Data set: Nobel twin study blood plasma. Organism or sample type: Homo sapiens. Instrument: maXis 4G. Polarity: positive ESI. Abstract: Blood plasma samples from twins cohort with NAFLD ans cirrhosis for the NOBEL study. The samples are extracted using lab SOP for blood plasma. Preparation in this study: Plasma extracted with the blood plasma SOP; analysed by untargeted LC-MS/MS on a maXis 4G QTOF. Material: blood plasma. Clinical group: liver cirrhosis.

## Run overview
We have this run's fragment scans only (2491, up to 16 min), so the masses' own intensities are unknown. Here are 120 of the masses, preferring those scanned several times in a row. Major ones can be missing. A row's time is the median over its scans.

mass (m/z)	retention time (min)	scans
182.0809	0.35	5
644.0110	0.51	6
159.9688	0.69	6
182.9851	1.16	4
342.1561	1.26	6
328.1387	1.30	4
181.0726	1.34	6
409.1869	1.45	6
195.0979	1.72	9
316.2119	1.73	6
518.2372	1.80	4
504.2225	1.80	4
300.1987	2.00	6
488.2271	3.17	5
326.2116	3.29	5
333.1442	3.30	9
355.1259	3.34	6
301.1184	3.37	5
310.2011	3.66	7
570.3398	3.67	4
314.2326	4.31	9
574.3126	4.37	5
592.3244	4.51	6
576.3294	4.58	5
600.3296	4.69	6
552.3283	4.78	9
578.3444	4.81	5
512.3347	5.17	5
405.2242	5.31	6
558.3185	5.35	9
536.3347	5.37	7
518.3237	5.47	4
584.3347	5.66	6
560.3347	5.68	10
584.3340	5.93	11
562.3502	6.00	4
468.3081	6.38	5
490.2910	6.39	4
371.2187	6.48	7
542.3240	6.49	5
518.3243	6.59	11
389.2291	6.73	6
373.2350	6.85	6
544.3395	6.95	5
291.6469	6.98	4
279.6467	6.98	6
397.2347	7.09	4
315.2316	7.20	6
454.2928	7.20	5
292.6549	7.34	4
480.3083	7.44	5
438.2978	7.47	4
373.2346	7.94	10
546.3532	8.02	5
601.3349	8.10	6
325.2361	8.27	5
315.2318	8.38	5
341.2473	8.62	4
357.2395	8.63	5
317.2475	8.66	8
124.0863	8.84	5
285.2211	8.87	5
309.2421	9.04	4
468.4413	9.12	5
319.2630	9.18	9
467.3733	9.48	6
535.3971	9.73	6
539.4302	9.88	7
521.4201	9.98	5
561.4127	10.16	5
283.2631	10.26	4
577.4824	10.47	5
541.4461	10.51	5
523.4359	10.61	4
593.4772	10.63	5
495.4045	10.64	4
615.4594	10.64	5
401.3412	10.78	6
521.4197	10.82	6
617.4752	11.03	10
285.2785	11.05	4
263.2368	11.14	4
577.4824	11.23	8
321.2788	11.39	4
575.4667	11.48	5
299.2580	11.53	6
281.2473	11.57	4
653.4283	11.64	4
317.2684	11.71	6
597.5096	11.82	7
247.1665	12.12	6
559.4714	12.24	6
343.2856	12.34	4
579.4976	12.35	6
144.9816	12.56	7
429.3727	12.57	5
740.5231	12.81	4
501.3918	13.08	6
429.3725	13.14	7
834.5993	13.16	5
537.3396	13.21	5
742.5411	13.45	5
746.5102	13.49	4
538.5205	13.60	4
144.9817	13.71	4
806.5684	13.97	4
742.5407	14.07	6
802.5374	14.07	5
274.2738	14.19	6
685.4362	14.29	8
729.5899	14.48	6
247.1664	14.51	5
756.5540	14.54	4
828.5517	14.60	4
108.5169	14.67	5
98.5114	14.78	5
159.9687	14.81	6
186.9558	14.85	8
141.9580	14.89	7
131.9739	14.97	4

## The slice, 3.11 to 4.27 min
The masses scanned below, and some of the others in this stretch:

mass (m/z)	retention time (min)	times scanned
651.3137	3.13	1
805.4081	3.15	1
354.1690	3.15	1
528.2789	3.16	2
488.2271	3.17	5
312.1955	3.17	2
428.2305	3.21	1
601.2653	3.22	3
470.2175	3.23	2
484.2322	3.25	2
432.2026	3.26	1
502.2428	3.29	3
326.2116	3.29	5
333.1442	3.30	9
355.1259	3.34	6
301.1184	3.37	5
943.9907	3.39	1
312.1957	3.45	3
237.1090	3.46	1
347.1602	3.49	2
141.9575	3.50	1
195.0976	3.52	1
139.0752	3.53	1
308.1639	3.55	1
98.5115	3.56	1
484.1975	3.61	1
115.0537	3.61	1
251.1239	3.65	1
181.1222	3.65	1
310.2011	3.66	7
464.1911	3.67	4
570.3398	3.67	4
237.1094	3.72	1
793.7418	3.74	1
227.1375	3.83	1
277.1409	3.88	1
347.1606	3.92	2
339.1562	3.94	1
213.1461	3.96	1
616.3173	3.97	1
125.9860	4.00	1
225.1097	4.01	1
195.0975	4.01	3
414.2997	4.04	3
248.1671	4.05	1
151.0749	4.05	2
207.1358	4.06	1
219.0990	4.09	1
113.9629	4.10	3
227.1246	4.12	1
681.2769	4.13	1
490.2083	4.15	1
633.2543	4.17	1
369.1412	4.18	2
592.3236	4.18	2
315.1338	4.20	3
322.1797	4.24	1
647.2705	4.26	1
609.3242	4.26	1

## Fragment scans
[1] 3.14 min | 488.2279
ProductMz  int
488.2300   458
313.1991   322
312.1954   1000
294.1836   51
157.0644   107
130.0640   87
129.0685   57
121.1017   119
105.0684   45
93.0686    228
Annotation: Ion formula probably C26H34NO8+. (p = 0.65).
Peak formulas, by exact mass:
93.0686 C7H9+
121.1017 C9H13+
129.0685 C10H9+
130.0640 C9H8N+
157.0644 C11H9O+
294.1836 C20H24NO+ loss of C6H10O7
312.1954 C20H26NO2+ loss of C6H8O6
488.2300 C26H34NO8+ precursor

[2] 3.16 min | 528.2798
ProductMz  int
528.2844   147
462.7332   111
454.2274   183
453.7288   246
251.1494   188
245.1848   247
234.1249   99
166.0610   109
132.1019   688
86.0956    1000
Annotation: Fragments with one fitting formula: 132.1019 C6H14NO2+, 86.0956 C5H12N+. Commonly read as 86.0956 (leucine or isoleucine immonium), though other structures fit. Formula: undetermined. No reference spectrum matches.

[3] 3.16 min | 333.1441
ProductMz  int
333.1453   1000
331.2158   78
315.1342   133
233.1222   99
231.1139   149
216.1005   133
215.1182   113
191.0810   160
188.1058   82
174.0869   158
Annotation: Ion formula probably C17H21N2O5+.

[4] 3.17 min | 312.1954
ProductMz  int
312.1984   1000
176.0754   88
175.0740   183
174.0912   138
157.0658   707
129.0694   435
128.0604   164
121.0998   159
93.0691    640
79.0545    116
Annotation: Fragments with one fitting formula: 129.0694 C10H9+, 93.0691 C7H9+, 79.0545 C6H7+. Formula: undetermined. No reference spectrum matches.

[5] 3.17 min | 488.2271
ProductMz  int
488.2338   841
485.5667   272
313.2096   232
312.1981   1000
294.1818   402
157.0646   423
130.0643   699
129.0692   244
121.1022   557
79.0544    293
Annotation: Fragments with one fitting formula: 130.0643 C9H8N+, 129.0692 C10H9+, 79.0544 C6H7+. Commonly read as 130.0643 (indole methylene), though other structures fit. Formula: undetermined. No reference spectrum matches.

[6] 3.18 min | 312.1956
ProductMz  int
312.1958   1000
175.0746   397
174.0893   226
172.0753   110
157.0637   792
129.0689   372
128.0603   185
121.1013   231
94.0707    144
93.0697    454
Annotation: Likely formula C20H25NO2 ([M+H]+, ion C20H26NO2+). (p = 0.83).
Peak formulas, by exact mass:
93.0697 C7H9+
121.1013 C9H13+ loss of C11H13NO2
129.0689 C10H9+ loss of C10H17NO2
157.0637 C11H9O+ loss of C9H17NO
172.0753 C11H10NO+ loss of C9H16O
175.0746 C11H11O2+ loss of C9H15N
312.1958 C20H26NO2+ precursor

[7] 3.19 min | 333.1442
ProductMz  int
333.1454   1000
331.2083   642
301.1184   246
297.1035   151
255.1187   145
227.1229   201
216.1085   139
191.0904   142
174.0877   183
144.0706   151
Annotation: Formula: undetermined. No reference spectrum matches.

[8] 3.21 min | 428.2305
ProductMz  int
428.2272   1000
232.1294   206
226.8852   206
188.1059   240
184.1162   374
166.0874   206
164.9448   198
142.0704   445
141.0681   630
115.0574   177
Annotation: Formula: undetermined. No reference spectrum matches.

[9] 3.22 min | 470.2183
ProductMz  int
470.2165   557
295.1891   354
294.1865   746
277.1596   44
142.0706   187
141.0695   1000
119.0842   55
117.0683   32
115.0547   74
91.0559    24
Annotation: Mass differences fit C6H8O6 to 294.1865. Fragments with one fitting formula: 141.0695 C11H9+. Formula: undetermined. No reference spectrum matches.

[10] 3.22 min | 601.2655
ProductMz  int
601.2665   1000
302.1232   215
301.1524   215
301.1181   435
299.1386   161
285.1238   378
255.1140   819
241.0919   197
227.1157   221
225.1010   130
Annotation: Likely formula C33H36N4O7 ([M+H]+, ion C33H37N4O7+).

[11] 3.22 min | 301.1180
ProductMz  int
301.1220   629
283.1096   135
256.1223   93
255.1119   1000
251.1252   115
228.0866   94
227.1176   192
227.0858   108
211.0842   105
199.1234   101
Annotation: Mass differences fit CH2O2 to 255.1119, C2H2O3 to 227.1176. Ranked ion formulas (unconfirmed): C16H17N2O4+ 0.58. If right, neutral C16H16N2O4, [M+H]+. If C16H17N2O4+: assigned ions: 255.1119 C15H15N2O2+, 227.1176 C14H15N2O+. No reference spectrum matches.

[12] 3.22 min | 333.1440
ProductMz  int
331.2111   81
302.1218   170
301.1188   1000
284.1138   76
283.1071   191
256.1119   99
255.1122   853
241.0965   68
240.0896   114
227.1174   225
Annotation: Ion formula probably C17H21N2O5+. This scan alone may not settle the call.

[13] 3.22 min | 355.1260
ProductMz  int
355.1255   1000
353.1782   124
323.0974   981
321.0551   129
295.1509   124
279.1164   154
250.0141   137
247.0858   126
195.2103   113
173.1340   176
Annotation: Ion formula probably C17H20N2NaO5+. This scan alone may not settle the call.

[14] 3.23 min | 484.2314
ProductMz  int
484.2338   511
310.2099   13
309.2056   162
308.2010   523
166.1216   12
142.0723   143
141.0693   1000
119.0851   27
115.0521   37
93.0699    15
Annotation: Composition C27H34NO7+; not identified further. (p = 0.93).
Peak formulas, by exact mass:
141.0693 C11H9+
484.2338 C27H34NO7+ precursor

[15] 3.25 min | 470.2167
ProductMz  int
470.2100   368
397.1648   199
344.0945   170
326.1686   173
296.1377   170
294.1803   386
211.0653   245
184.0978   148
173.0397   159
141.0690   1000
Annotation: Ion formula probably C26H32NO7+. This scan alone may not settle the call.

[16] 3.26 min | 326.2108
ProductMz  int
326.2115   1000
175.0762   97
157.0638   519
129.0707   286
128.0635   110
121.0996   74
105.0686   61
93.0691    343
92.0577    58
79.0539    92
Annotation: Fragments with one fitting formula: 93.0691 C7H9+, 79.0539 C6H7+. Formula: undetermined. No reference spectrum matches.

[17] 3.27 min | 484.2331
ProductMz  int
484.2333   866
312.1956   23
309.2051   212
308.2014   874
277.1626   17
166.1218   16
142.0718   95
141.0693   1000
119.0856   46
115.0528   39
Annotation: Composition C27H34NO7+; not identified further.

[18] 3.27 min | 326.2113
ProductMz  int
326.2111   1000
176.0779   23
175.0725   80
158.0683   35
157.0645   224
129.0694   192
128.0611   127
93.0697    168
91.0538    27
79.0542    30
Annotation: Composition C21H28NO2+; not identified further. (p = 1.00).
Peak formulas, by exact mass:
79.0542 C6H7+
91.0538 C7H7+
93.0697 C7H9+
128.0611 C10H8+•
129.0694 C10H9+ loss of C11H19NO2
157.0645 C11H9O+ loss of C10H19NO
326.2111 C21H28NO2+ precursor

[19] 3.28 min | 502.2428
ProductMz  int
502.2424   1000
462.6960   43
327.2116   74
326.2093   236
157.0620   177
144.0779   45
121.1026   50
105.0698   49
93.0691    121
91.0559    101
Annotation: Ion formula probably C27H36NO8+.

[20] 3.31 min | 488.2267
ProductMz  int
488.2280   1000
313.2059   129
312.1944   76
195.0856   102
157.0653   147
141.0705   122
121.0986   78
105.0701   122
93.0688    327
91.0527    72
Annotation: Mass differences fit C6H8O6 to 312.1944. Fragments with one fitting formula: 105.0701 C8H9+. Formula: undetermined. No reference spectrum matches.

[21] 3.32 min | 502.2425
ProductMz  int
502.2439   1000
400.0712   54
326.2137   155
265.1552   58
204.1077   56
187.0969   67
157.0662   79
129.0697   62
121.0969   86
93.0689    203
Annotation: Ion formula probably C27H36NO8+. This ion alone may not settle the call.

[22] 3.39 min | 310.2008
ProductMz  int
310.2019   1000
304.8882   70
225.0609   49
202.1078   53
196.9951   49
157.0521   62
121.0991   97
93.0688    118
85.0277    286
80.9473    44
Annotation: acylcarnitine; CAR 10:3; C17H27NO4; [M+H]+. Double-bond position and branching are not determined.
Peak formulas, by exact mass:
85.0277 C4H5O2+
93.0688 C7H9+
157.0521 C10H7NO+•
310.2019 C17H28NO4+ precursor

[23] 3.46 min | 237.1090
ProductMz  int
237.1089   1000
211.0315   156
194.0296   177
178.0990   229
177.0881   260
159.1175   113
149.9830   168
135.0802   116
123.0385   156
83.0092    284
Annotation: Ion formula probably C11H18NaO4+. This scan alone may not settle the call.

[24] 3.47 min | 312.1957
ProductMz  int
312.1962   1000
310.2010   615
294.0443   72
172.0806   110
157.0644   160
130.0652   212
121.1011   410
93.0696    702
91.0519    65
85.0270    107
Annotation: Composition C20H26NO2+; not identified further. (p = 0.90).
Peak formulas, by exact mass:
93.0696 C7H9+
121.1011 C9H13+ loss of C11H13NO2
130.0652 C9H8N+ loss of C11H18O2
157.0644 C11H9O+ loss of C9H17NO
312.1962 C20H26NO2+ precursor

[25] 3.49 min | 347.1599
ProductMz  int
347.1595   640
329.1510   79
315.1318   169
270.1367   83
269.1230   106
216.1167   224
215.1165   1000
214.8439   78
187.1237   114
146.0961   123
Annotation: Likely formula C18H22N2O5 ([M+H]+, ion C18H23N2O5+). (p = 0.78).
Peak formulas, by exact mass:
146.0961 C10H12N+
215.1165 C13H15N2O+ loss of C5H8O4
315.1318 C17H19N2O4+ loss of CH4O
347.1595 C18H23N2O5+ precursor

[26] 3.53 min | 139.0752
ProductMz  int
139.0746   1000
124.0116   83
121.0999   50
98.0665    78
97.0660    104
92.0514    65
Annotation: Likely formula C8H10O2 ([M+H]+, ion C8H11O2+).

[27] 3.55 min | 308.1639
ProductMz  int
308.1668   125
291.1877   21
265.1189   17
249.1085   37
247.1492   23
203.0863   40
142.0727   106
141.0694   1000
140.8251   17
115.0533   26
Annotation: Ion formula probably C20H22NO2+. This scan alone may not settle the call. (p = 0.81).
Peak formulas, by exact mass:
141.0694 C11H9+ loss of C9H13NO2
308.1668 C20H22NO2+ precursor

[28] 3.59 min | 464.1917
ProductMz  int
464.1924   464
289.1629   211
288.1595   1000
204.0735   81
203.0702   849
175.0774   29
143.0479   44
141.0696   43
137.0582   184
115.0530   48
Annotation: Likely formula C23H29NO9 ([M+H]+, ion C23H30NO9+). (p = 0.95).
Peak formulas, by exact mass:
115.0530 C9H7+
141.0696 C11H9+
143.0479 C10H7O+
203.0702 C12H11O3+
288.1595 C17H22NO3+ loss of C6H8O6
464.1924 C23H30NO9+ precursor
Possible structures for C23H29NO9 [M+H]+ (probability):
COc1cc(C=CC=CC(=O)N2CCCCC2)ccc1OC1OC(C(=O)O)C(O)C(O)C1O (in silico): 0.21
COc1ccc(C=CC=CC(=O)N2CCCCC2)cc1OC1OC(C(=O)O)C(O)C(O)C1O (in silico): 0.03
none of these: 0.76

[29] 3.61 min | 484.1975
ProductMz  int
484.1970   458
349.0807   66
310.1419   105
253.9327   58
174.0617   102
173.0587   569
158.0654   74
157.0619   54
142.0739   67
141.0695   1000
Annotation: Ion formula probably C27H26N5O4+. (p = 0.57).
Peak formulas, by exact mass:
141.0695 C11H9+
173.0587 C11H9O2+
310.1419 C19H20NO3+ loss of C8H6N4O
484.1970 C27H26N5O4+ precursor

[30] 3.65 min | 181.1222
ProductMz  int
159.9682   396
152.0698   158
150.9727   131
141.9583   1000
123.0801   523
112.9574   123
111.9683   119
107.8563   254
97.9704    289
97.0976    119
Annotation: Ion formula probably C11H17O2+. This scan alone may not settle the call. Much of the strong signal is not assigned to this ion.

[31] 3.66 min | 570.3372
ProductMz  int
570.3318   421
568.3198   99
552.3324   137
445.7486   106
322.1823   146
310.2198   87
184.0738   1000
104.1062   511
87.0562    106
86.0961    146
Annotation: Fragments with one fitting formula: 104.1062 C5H14NO+, 86.0961 C5H12N+. Commonly read as 104.1062 (choline), though other structures fit. Formula: undetermined. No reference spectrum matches.

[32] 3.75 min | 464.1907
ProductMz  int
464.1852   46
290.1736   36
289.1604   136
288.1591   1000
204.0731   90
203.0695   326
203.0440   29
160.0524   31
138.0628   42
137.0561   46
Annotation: Ion formula probably C23H30NO9+. This scan alone may not settle the call. (p = 0.85).
Peak formulas, by exact mass:
203.0695 C12H11O3+
288.1591 C17H22NO3+ loss of C6H8O6
464.1852 C23H30NO9+ precursor

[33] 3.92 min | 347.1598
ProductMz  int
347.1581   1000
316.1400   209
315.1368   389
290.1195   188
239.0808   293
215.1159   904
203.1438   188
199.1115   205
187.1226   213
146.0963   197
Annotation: Ion formula probably C18H23N2O5+. This scan alone may not settle the call.

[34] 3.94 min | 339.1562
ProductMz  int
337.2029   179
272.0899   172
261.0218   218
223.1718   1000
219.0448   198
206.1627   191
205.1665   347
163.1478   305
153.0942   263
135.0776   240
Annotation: Fragments with one fitting formula: 163.1478 C12H19+. Formula: undetermined. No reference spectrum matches.

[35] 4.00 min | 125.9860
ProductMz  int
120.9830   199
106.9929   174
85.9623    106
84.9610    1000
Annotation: Reads as inorganic or metal-containing ion. (p = 0.65)

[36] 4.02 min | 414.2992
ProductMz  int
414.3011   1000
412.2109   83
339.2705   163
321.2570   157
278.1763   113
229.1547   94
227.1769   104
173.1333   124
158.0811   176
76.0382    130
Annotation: Composition C26H40NO3+; not identified further. This scan alone may not settle the call.

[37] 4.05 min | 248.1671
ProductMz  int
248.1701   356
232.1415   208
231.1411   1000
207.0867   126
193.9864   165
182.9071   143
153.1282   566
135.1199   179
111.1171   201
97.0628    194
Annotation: Ion formula probably C12H26NO2S+. This scan alone may not settle the call.

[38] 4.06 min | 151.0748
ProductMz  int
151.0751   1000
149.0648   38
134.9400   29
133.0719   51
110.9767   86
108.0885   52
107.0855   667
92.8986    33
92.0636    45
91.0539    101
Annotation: Likely formula C9H10O2 ([M+H]+, ion C9H11O2+). This scan alone may not settle the call. (p = 0.87).
Peak formulas, by exact mass:
91.0539 C7H7+ loss of C2H4O2
107.0855 C8H11+ loss of CO2
151.0751 C9H11O2+ precursor
Possible structures for C9H10O2 [M+H]+ (probability):
Hydrocinnamic acid, O=C(O)CCc1ccccc1: 0.35
3,5-dimethylbenzoic acid, Cc1cc(C)cc(C(=O)O)c1: 0.05
none of these: 0.60

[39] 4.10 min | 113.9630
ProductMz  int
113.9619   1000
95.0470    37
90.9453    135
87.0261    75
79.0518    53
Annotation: Reads as inorganic or metal-containing ion. This scan alone may not settle the call. (p = 0.74)

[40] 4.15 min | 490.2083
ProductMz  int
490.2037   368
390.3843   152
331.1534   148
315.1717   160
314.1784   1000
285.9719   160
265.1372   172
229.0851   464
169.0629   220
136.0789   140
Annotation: Ion formula probably C25H32NO9+. This scan alone may not settle the call. Much of the strong signal is not assigned to this ion.

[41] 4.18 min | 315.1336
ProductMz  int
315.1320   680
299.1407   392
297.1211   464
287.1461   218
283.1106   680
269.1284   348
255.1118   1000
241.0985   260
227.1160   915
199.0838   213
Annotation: Likely formula C17H18N2O4 ([M+H]+, ion C17H19N2O4+).

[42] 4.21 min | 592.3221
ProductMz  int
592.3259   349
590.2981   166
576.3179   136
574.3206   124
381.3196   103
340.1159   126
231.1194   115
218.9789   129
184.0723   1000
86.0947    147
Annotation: Composition C28H51NO10P+; not identified further. This scan alone may not settle the call.

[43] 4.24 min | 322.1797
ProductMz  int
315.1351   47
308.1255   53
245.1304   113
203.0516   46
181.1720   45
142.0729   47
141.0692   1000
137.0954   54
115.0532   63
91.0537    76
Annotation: Composition C21H24NO2+; not identified further. (p = 0.99).
Peak formulas, by exact mass:
91.0537 C7H7+
115.0532 C9H7+
137.0954 C9H13O+ loss of C12H11NO
141.0692 C11H9+ loss of C10H15NO2

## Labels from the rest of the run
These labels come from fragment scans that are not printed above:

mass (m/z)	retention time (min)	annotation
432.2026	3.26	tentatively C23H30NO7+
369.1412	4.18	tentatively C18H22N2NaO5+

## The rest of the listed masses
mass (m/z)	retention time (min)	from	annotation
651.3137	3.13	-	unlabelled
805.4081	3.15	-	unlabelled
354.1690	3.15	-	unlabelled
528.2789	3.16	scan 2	unlabelled
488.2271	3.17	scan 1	tentatively C26H34NO8+
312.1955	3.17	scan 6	probably C20H25NO2 [M+H]+
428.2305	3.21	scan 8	unlabelled
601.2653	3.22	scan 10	probably C33H36N4O7 [M+H]+
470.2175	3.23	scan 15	tentatively C26H32NO7+
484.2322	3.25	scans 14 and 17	C27H34NO7+
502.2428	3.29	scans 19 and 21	tentatively C27H36NO8+
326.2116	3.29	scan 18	C21H28NO2+
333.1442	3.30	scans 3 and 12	tentatively C17H21N2O5+
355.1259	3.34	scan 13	tentatively C17H20N2NaO5+
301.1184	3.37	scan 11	unlabelled
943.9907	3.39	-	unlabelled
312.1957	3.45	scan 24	C20H26NO2+
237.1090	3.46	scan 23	tentatively C11H18NaO4+
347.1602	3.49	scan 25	probably C18H22N2O5 [M+H]+
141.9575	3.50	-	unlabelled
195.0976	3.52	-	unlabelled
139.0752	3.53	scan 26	probably C8H10O2 [M+H]+
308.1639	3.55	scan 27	tentatively C20H22NO2+
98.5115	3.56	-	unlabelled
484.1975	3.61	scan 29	tentatively C27H26N5O4+
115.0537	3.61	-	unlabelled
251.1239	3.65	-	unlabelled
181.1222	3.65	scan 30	tentatively C11H17O2+ (the spectrum may be mixed)
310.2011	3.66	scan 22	CAR 10:3, C17H27NO4 [M+H]+
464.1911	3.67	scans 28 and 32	probably C23H29NO9 [M+H]+
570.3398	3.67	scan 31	unlabelled
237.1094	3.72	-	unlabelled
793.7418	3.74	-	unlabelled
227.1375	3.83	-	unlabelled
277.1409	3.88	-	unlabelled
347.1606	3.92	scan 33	tentatively C18H23N2O5+
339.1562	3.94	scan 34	unlabelled
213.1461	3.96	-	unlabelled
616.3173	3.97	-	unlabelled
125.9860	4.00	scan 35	probably an inorganic or metal-containing ion
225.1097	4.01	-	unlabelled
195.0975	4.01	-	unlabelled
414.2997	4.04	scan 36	probably C26H40NO3+
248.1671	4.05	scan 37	tentatively C12H26NO2S+
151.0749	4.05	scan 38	probably C9H10O2 [M+H]+
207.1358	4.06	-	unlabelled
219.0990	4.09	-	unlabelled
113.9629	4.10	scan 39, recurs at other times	probably an inorganic or metal-containing ion (perhaps background, or a peak's tail)
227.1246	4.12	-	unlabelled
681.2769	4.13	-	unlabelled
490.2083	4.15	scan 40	tentatively C25H32NO9+ (the spectrum may be mixed)
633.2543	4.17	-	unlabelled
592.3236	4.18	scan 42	probably C28H51NO10P+
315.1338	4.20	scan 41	probably C17H18N2O4 [M+H]+
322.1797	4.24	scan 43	C21H24NO2+
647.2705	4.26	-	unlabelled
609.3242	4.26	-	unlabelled